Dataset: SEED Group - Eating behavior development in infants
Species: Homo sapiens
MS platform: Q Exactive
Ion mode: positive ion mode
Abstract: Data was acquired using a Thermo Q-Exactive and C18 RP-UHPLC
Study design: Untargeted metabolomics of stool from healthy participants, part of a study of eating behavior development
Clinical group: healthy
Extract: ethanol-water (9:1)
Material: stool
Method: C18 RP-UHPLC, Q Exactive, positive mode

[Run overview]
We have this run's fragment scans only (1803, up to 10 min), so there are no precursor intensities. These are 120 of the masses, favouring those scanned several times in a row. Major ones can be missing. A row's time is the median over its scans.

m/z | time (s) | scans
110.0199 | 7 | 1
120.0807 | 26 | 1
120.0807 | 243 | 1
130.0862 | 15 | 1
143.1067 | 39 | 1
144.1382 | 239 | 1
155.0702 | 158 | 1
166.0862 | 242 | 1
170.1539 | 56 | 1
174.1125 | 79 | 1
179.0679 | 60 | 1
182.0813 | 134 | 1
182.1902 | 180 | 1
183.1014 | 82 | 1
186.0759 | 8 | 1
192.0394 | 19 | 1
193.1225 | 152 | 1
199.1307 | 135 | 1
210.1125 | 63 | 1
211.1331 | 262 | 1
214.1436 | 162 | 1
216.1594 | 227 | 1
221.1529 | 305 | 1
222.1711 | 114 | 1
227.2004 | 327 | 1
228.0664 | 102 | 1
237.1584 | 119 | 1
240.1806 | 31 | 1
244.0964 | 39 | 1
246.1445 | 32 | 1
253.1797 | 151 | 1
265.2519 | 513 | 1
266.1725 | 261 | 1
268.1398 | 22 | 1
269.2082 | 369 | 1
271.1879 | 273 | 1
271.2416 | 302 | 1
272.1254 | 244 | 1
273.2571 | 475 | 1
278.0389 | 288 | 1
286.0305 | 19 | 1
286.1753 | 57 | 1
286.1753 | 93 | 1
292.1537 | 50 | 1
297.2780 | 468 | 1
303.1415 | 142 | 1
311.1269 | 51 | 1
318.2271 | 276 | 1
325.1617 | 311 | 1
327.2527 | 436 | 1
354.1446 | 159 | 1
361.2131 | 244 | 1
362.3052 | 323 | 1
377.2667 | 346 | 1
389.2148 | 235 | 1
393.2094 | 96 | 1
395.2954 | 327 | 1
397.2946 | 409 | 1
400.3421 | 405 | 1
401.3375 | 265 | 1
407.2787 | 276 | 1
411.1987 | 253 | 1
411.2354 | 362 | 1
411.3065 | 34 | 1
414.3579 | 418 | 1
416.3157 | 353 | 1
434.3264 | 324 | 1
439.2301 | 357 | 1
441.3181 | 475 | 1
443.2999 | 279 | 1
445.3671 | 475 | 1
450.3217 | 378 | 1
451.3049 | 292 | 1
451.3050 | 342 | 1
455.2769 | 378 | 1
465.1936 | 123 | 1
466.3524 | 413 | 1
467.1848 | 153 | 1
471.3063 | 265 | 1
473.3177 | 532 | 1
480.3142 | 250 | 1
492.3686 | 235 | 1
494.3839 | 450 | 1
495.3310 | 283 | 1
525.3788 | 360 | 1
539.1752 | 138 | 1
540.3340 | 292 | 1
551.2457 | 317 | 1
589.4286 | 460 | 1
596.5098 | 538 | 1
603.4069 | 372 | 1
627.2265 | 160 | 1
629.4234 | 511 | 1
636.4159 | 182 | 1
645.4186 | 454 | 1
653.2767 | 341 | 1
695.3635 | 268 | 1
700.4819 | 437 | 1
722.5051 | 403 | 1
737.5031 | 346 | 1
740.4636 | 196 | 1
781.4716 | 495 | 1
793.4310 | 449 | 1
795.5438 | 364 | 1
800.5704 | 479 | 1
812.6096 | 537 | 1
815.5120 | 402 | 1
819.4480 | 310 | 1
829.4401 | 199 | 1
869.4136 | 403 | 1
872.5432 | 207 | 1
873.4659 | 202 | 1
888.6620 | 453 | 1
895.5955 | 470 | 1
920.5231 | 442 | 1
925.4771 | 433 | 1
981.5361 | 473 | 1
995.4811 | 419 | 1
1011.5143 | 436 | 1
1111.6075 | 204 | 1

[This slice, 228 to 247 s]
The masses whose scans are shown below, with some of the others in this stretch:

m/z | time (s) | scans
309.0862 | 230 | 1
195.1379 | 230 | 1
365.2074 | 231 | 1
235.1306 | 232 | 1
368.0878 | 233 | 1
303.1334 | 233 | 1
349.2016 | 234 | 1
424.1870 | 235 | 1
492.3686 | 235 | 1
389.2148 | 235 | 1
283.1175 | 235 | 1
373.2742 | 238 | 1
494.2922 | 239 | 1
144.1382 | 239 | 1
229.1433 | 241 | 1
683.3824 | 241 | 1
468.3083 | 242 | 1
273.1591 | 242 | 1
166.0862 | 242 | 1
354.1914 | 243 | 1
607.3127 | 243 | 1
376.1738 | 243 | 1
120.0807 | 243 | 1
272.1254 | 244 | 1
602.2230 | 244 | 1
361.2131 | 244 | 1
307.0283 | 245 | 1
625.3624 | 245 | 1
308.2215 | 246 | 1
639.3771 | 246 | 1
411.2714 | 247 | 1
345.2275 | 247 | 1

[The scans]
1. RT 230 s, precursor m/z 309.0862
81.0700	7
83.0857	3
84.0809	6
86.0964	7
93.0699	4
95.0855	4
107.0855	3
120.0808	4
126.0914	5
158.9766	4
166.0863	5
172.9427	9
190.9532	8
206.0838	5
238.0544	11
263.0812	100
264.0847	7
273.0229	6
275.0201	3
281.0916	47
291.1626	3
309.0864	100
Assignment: C17H13N2O4+; most likely C17H12N2O4 as [M+H]+. No structure assigned. Confidence 0.84.
Ranked candidates for C17H12N2O4 [M+H]+: Flazin, O=C(O)c1cc2c([nH]c3ccccc32)c(-c2ccc(CO)o2)n1 (0.46); something else (0.54)
Peak assignments: 309.0864 = precursor; 281.0916 = C16H13N2O3+ (CO lost); 263.0812 = C16H11N2O2+ (CH2O2 lost)

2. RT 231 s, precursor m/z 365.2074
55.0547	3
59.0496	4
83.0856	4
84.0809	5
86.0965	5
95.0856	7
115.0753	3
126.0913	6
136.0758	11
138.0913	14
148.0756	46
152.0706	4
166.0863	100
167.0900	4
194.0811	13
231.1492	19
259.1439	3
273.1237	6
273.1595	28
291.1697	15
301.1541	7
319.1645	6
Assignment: Tentative composition C19H29N2O5+. Confidence 0.75.
Peak assignments: 319.1645 = C17H23N2O4+ (C2H6O lost); 301.1541 = C17H21N2O3+; 291.1697 = C16H23N2O3+ (C3H6O2 lost); 273.1595 = C16H21N2O2+ (C3H8O3 lost); 231.1492 = C14H19N2O+; 194.0811 = C10H12NO3+; 166.0863 = C9H12NO2+; 148.0756 = C9H10NO+; 138.0913 = C8H12NO+; 136.0758 = C8H10NO+; 126.0913 = C7H12NO+; 95.0856 = C7H11+; 86.0965 = C5H12N+; 84.0809 = C5H10N+

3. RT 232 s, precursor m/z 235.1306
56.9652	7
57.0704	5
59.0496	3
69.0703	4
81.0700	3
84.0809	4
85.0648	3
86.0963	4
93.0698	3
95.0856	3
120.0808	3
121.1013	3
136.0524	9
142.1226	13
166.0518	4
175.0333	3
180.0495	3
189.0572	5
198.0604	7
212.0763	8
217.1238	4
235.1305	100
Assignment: Small ions: 95.0856 C7H11+, 93.0698 C7H9+, 86.0963 C5H12N+, 84.0809 C5H10N+, 81.0700 C6H9+, 69.0703 C5H9+, 59.0496 C3H7O+, 57.0704 C4H9+. Commonly read as 86.0963 (leucine or isoleucine immonium), 84.0809 (lysine or pipecolate immonium), though other structures fit. No confident formula. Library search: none.

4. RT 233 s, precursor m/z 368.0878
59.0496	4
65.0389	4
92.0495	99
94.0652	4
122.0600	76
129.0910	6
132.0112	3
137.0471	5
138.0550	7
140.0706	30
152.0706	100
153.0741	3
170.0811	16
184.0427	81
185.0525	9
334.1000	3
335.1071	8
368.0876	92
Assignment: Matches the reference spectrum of Pantoprazole sulfide. Formula C16H15F2N3O3S, ion [M+H]+, structure COc1ccnc(CSc2nc3cc(OC(F)F)ccc3[nH]2)c1OC.
Peak assignments: 368.0876 = precursor; 334.1000 = C16H14F2N3O3+ (H2S lost); 185.0525 = C8H7F2N2O+ (*c1nc2cc(OC(F)F)ccc2[nH]1); 184.0427 = C8H10NO2S+ (*SCc1nccc(OC)c1OC); 152.0706 = C8H10NO2+ (*Cc1nccc(OC)c1OC); 138.0550 = C7H8NO2+ (*c1nccc(OC)c1OC); 122.0600 = C7H8NO+; 94.0652 = C6H8N+; 92.0495 = C6H6N+

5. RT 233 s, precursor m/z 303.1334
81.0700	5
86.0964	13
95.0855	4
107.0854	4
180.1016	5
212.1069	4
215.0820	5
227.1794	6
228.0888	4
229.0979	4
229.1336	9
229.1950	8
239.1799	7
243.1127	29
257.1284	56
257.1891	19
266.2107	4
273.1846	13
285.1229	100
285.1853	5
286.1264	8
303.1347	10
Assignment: C16H19N2O4+; most likely C16H18N2O4 as [M+H]+. No structure assigned. Confidence 0.90.
Peak assignments: 303.1347 = precursor; 285.1229 = C16H17N2O3+ (H2O lost); 257.1284 = C15H17N2O2+ (CH2O2 lost); 243.1127 = C14H15N2O2+ (C2H4O2 lost); 229.1336 = C14H17N2O+ (C2H2O3 lost); 229.0979 = C13H13N2O2+ (C3H6O2 lost); 215.0820 = C12H11N2O2+ (C4H8O2 lost); 212.1069 = C14H14NO+ (C2H5NO3 lost); 180.1016 = C10H14NO2+; 107.0854 = C8H11+; 95.0855 = C7H11+; 86.0964 = C5H12N+; 81.0700 = C6H9+

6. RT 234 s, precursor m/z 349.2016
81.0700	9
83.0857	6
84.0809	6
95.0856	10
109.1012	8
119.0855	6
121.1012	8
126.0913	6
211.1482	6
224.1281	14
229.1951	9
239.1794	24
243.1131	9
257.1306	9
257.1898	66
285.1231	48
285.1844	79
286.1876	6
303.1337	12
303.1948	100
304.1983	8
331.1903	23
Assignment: C20H29O5+; most likely C20H28O5 as [M+H]+. No structure assigned. Confidence 0.96.
Ranked candidates for C20H28O5 [M+H]+: Gibberellin A53, C=C1CC23CC1(O)CCC2C1(C)CCCC(C)(C(=O)O)C1C3C(=O)O (0.09); C=C1CC23CC1CCC2C1(CO)CCCC(C)(C(=O)O)C1C3C(=O)O (0.07); C=C1CC2(C=O)CC1CCC2C1(C)CCCC(C)(C(=O)O)C1C(=O)O (0.03); something else (0.81)
Peak assignments: 331.1903 = C20H27O4+ (H2O lost); 303.1948 = C19H27O3+ (CH2O2 lost); 285.1844 = C19H25O2+ (CH2O2 + H2O lost); 257.1898 = C18H25O+ (C2H4O4 lost); 239.1794 = C18H23+; 229.1951 = C17H25+; 211.1482 = C16H19+; 119.0855 = C9H11+; 109.1012 = C8H13+; 95.0856 = C7H11+; 83.0857 = C6H11+; 81.0700 = C6H9+

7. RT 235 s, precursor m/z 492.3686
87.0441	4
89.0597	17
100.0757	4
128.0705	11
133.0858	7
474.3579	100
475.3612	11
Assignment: C29H50NO5+; most likely C29H49NO5 as [M+H]+. No structure assigned. Confidence 0.87. Class: Steroids and steroid derivatives.
Peak assignments: 474.3579 = C29H48NO4+ (H2O lost); 128.0705 = C6H10NO2+; 100.0757 = C5H10NO+

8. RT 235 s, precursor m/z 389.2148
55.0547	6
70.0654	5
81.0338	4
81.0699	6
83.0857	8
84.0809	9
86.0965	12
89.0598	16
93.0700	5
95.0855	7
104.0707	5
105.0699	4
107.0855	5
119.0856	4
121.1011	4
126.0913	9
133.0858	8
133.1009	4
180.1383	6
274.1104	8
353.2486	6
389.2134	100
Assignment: Small ions: 133.1009 C10H13+, 119.0856 C9H11+, 107.0855 C8H11+, 105.0699 C8H9+, 104.0707 C4H10NO2+, 95.0855 C7H11+, 93.0700 C7H9+, 89.0598 C4H9O2+, 86.0965 C5H12N+, 84.0809 C5H10N+, 83.0857 C6H11+, 81.0699 C6H9+, 81.0338 C5H5O+, 70.0654 C4H8N+, 55.0547 C4H7+. Commonly read as 89.0598 (polyethylene glycol unit), 86.0965 (leucine or isoleucine immonium), 84.0809 (lysine or pipecolate immonium), though other structures fit. No confident formula. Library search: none.

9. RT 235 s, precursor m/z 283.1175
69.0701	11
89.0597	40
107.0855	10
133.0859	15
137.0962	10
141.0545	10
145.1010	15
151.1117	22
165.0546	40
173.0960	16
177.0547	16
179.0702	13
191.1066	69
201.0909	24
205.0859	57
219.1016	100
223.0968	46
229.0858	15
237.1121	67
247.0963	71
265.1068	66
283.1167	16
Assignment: C14H19O6+; most likely C14H18O6 as [M+H]+. No structure assigned. Confidence 0.94.
Peak assignments: 283.1167 = precursor; 265.1068 = C14H17O5+ (H2O lost); 247.0963 = C14H15O4+ (2 H2O lost); 237.1121 = C13H17O4+ (CH2O2 lost); 229.0858 = C14H13O3+ (3 H2O lost); 223.0968 = C12H15O4+ (C2H4O2 lost); 219.1016 = C13H15O3+ (CH2O2 + H2O lost); 205.0859 = C12H13O3+ (C2H6O3 lost); 201.0909 = C13H13O2+; 191.1066 = C12H15O2+ (C2H4O4 lost); 179.0702 = C10H11O3+; 177.0547 = C10H9O3+; 173.0960 = C12H13O+; 165.0546 = C9H9O3+; 151.1117 = C10H15O+; 145.1010 = C11H13+; 141.0545 = C7H9O3+; 137.0962 = C9H13O+; 133.0859 = C6H13O3+; 107.0855 = C8H11+; 89.0597 = C4H9O2+; 69.0701 = C5H9+

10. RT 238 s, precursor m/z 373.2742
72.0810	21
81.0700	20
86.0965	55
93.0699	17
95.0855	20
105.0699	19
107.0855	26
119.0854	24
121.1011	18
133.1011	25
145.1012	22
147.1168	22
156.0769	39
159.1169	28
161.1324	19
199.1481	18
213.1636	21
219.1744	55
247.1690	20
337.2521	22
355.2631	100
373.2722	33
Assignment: Mass differences fit H2O to 355.2631, 2 H2O to 337.2521. Small ions: 161.1324 C12H17+, 159.1169 C12H15+, 147.1168 C11H15+, 145.1012 C11H13+, 133.1011 C10H13+, 119.0854 C9H11+, 107.0855 C8H11+, 105.0699 C8H9+, 95.0855 C7H11+, 93.0699 C7H9+, 86.0965 C5H12N+, 81.0700 C6H9+, 72.0810 C4H10N+. Commonly read as 86.0965 (leucine or isoleucine immonium), though other structures fit. No confident formula. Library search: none.

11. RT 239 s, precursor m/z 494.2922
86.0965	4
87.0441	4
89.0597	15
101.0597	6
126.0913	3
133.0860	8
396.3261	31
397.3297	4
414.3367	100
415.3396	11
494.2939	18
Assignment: C27H44NO5S+; most likely C27H43NO5S as [M+H]+. No structure assigned. Confidence 0.77.
Peak assignments: 494.2939 = precursor; 414.3367 = C27H44NO2+ (SO3 lost); 396.3261 = C27H42NO+ (H2O4S lost); 101.0597 = C5H9O2+; 87.0441 = C4H7O2+

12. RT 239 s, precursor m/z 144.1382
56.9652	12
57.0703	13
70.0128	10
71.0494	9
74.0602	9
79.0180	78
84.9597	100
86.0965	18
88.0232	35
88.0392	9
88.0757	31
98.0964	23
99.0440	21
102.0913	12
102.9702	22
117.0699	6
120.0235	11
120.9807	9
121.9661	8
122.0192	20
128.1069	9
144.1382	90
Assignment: C8H18NO+; most likely C8H17NO as [M+H]+. No structure assigned.

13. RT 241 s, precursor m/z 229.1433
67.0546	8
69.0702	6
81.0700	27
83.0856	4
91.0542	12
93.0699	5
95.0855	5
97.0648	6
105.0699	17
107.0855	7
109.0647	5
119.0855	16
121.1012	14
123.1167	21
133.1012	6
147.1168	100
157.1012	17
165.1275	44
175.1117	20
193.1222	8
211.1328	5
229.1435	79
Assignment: Lipid FA 12:2;O2 (C12H20O4, [M+H]+), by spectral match. (fatty acid).
Peak assignments: 229.1435 = precursor; 193.1222 = C12H17O2+ (2 H2O lost); 175.1117 = C12H15O+ (3 H2O lost); 165.1275 = C11H17O+ (CH2O2 + H2O lost); 157.1012 = C12H13+; 147.1168 = C11H15+; 133.1012 = C10H13+; 123.1167 = C9H15+; 119.0855 = C9H11+; 109.0647 = C7H9O+; 107.0855 = C8H11+; 105.0699 = C8H9+; 97.0648 = C6H9O+; 95.0855 = C7H11+; 93.0699 = C7H9+; 91.0542 = C7H7+; 83.0856 = C6H11+; 81.0700 = C6H9+; 69.0702 = C5H9+; 67.0546 = C5H7+

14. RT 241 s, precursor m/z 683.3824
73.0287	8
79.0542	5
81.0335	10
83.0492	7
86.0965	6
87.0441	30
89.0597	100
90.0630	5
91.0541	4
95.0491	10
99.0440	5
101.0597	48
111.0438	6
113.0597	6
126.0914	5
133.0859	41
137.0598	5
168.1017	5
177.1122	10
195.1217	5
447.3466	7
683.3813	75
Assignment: C30H60NaO15+; most likely C30H60O15 as [M+Na]+. No structure assigned. This ion alone may not settle the call. Confidence 0.74.
Peak assignments: 683.3813 = precursor; 447.3466 = C28H47O4+; 195.1217 = C8H19O5+; 177.1122 = C8H17O4+; 137.0598 = C8H9O2+; 133.0859 = C6H13O3+; 113.0597 = C6H9O2+; 111.0438 = C6H7O2+; 101.0597 = C5H9O2+; 99.0440 = C5H7O2+; 95.0491 = C6H7O+; 91.0541 = C7H7+; 89.0597 = C4H9O2+; 87.0441 = C4H7O2+; 83.0492 = C5H7O+; 81.0335 = C5H5O+; 79.0542 = C6H7+; 73.0287 = C3H5O2+

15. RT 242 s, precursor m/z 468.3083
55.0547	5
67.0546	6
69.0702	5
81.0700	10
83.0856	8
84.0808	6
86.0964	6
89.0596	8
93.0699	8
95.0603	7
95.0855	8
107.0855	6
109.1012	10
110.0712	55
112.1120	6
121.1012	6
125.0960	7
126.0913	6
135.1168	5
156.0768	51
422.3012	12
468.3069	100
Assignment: C24H42N3O6+; most likely C24H41N3O6 as [M+H]+. No structure assigned. A better scan would help confirm this. Confidence 0.73.
Peak assignments: 468.3069 = precursor; 422.3012 = C23H40N3O4+ (CH2O2 lost); 156.0768 = C6H10N3O2+; 135.1168 = C10H15+; 126.0913 = C7H12NO+; 125.0960 = C8H13O+; 112.1120 = C7H14N+; 110.0712 = C5H8N3+; 109.1012 = C8H13+; 107.0855 = C8H11+; 95.0855 = C7H11+; 95.0603 = C5H7N2+; 93.0699 = C7H9+; 86.0964 = C5H12N+; 84.0808 = C5H10N+; 83.0856 = C6H11+; 81.0700 = C6H9+; 69.0702 = C5H9+; 67.0546 = C5H7+; 55.0547 = C4H7+

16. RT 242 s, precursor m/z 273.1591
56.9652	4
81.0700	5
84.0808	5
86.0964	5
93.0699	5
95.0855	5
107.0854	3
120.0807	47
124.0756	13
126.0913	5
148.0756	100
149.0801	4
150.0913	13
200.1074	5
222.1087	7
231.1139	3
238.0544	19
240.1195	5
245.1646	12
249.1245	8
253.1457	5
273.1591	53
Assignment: Mass differences fit CO to 245.1646. Small ions: 120.0807 C8H10N+, 95.0855 C7H11+, 84.0808 C5H10N+. Commonly read as 120.0807 (phenylalanine immonium), though other structures fit. Candidate ion formulas, none certain: C16H21N2O2+, score 0.34. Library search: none.

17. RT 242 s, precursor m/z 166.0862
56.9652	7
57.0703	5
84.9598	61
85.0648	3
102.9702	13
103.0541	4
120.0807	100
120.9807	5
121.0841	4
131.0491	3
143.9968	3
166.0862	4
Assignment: C9H12NO2+; most likely C9H11NO2 as [M+H]+. No structure assigned. Confidence 0.97.
Ranked candidates for C9H11NO2 [M+H]+: Phenylalanine, NC(Cc1ccccc1)C(=O)O (0.41); something else (0.59)
Peak assignments: 166.0862 = precursor; 120.0807 = C8H10N+ (CH2O2 lost); 57.0703 = C4H9+

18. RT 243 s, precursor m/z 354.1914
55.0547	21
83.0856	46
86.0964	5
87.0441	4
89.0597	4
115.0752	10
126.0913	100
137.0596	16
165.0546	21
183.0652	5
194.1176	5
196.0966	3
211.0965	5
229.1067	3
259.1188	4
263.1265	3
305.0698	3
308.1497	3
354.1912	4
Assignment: Tentative composition C18H28NO6+. Confidence 0.51.
Peak assignments: 354.1912 = precursor; 211.0965 = C11H15O4+; 194.1176 = C11H16NO2+; 183.0652 = C9H11O4+; 165.0546 = C9H9O3+; 137.0596 = C8H9O2+; 126.0913 = C7H12NO+; 115.0752 = C6H11O2+; 89.0597 = C4H9O2+; 87.0441 = C4H7O2+; 86.0964 = C5H12N+; 83.0856 = C6H11+; 55.0547 = C4H7+

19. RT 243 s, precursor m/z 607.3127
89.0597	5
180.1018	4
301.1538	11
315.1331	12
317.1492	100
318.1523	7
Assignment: The ion is C33H43N4O7+. Confidence 0.99. Class: Tetrapyrroles and derivatives.
Peak assignments: 317.1492 = C17H21N2O4+; 315.1331 = C17H19N2O4+; 301.1538 = C17H21N2O3+

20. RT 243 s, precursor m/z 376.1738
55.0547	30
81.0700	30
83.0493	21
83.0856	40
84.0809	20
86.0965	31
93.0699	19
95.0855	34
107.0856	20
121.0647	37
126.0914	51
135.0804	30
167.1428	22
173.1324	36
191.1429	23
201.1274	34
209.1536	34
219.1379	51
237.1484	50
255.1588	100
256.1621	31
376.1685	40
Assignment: Small ions: 173.1324 C13H17+, 107.0856 C8H11+, 95.0855 C7H11+, 93.0699 C7H9+, 86.0965 C5H12N+, 84.0809 C5H10N+, 83.0856 C6H11+, 83.0493 C5H7O+, 81.0700 C6H9+, 55.0547 C4H7+. Commonly read as 86.0965 (leucine or isoleucine immonium), 84.0809 (lysine or pipecolate immonium), though other structures fit. Candidate ion formulas, none certain: C20H26NO6+, score 0.40. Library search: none.

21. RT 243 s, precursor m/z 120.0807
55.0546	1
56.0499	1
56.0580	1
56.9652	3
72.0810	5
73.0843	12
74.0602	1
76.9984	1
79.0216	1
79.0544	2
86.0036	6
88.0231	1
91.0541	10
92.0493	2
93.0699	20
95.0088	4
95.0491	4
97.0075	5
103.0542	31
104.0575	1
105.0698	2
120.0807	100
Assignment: The ion is C8H10N+. Confidence 1.00.
Peak assignments: 120.0807 = precursor; 103.0542 = C8H7+ (NH3 lost); 93.0699 = C7H9+ (HCN lost); 92.0493 = C6H6N+ (C2H4 lost); 91.0541 = C7H7+ (CH3N lost); 79.0544 = C6H7+ (C2H3N lost); 55.0546 = C4H7+ (C4H3N lost)

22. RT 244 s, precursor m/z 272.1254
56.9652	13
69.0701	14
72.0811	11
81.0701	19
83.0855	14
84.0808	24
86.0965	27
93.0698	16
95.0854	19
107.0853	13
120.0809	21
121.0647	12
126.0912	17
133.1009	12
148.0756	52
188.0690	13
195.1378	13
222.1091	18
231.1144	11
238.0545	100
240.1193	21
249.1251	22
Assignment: The ion is C14H19NNaO3+. Confidence 0.91. Class: Carboxylic acids and derivatives. This ion alone may not settle the call.
Peak assignments: 222.1091 = C10H17NNaO3+ (C4H2 lost); 195.1378 = C12H19O2+ (C2NNaO lost); 188.0690 = C9H11NNaO2+ (C5H8O lost); 148.0756 = C9H10NO+; 133.1009 = C10H13+; 126.0912 = C7H12NO+; 121.0647 = C8H9O+; 120.0809 = C8H10N+; 107.0853 = C8H11+; 95.0854 = C7H11+; 93.0698 = C7H9+; 86.0965 = C5H12N+; 84.0808 = C5H10N+; 83.0855 = C6H11+; 81.0701 = C6H9+; 72.0811 = C4H10N+; 69.0701 = C5H9+

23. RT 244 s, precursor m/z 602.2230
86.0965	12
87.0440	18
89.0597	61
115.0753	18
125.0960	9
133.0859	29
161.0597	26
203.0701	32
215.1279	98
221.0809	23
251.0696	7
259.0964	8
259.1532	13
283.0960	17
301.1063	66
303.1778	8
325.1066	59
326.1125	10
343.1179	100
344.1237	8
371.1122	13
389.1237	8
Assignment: C30H36NO12+; most likely C30H32O12 as [M+NH4]+. No structure assigned. Confidence 0.80.
Peak assignments: 389.1237 = C20H21O8+; 371.1122 = C20H19O7+; 343.1179 = C19H19O6+; 325.1066 = C19H17O5+; 301.1063 = C17H17O5+; 283.0960 = C17H15O4+; 259.1532 = C13H23O5+; 259.0964 = C15H15O4+; 251.0696 = C16H11O3+; 221.0809 = C12H13O4+; 215.1279 = C11H19O4+; 203.0701 = C12H11O3+; 161.0597 = C10H9O2+; 133.0859 = C6H13O3+; 125.0960 = C8H13O+; 115.0753 = C6H11O2+; 89.0597 = C4H9O2+; 87.0440 = C4H7O2+

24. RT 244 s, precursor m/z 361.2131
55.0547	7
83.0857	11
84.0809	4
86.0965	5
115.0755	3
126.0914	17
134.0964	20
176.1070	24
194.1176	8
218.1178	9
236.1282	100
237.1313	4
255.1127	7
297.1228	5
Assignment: Small ions: 134.0964 C9H12N+, 83.0857 C6H11+, 55.0547 C4H7+. Candidate ion formulas, none certain: C20H29N2O4+, score 0.12. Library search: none.

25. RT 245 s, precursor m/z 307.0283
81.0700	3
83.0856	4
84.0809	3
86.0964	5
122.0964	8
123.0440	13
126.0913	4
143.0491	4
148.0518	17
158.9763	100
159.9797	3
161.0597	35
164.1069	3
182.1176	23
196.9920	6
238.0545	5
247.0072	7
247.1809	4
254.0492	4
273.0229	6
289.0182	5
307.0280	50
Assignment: Tentative composition C16H13Cl2O2+. Confidence 0.70.
Peak assignments: 307.0280 = precursor; 289.0182 = C16H11Cl2O+ (H2O lost); 247.0072 = C14H9Cl2+ (C2H4O2 lost); 196.9920 = C10H7Cl2+; 161.0597 = C10H9O2+; 158.9763 = C7H5Cl2+; 148.0518 = C9H8O2+•; 143.0491 = C10H7O+; 123.0440 = C7H7O2+

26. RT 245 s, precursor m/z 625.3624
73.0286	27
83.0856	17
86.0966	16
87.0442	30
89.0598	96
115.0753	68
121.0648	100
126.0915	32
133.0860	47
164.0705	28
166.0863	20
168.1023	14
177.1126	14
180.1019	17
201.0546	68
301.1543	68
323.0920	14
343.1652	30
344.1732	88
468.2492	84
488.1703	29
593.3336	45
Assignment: Small ions: 126.0915 C7H12NO+, 89.0598 C4H9O2+, 87.0442 C4H7O2+, 86.0966 C5H12N+, 83.0856 C6H11+, 73.0286 C3H5O2+. Commonly read as 89.0598 (polyethylene glycol unit), 86.0966 (leucine or isoleucine immonium), though other structures fit. No confident formula. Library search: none.

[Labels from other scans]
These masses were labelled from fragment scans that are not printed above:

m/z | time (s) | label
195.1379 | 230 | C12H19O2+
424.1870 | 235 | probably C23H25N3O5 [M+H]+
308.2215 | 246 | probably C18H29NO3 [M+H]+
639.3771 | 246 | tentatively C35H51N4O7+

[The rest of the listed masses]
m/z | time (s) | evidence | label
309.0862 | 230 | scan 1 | probably C17H12N2O4 [M+H]+
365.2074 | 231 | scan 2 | tentatively C19H29N2O5+
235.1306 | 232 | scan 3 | unassigned
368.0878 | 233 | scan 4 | putatively Pantoprazole sulfide, C16H15F2N3O3S [M+H]+
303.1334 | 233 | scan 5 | probably C16H18N2O4 [M+H]+
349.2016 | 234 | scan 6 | probably C20H28O5 [M+H]+
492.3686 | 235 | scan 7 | probably C29H49NO5 [M+H]+
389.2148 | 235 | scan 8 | unassigned
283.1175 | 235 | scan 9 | probably C14H18O6 [M+H]+
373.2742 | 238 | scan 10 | unassigned
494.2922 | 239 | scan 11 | probably C27H43NO5S [M+H]+
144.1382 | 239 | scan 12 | probably C8H17NO [M+H]+
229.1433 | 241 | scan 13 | putatively FA 12:2;O2, C12H20O4 [M+H]+
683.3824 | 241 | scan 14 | probably C30H60O15 [M+Na]+
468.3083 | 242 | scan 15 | probably C24H41N3O6 [M+H]+
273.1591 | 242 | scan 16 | unassigned
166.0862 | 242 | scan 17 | probably C9H11NO2 [M+H]+
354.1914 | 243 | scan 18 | tentatively C18H28NO6+
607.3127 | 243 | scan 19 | C33H43N4O7+
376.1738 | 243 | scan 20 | unassigned
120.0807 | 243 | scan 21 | C8H10N+
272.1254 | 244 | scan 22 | probably C14H19NNaO3+
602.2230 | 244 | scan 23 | probably C30H32O12 [M+NH4]+
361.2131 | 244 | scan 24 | unassigned
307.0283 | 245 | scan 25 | tentatively C16H13Cl2O2+
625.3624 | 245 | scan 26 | unassigned
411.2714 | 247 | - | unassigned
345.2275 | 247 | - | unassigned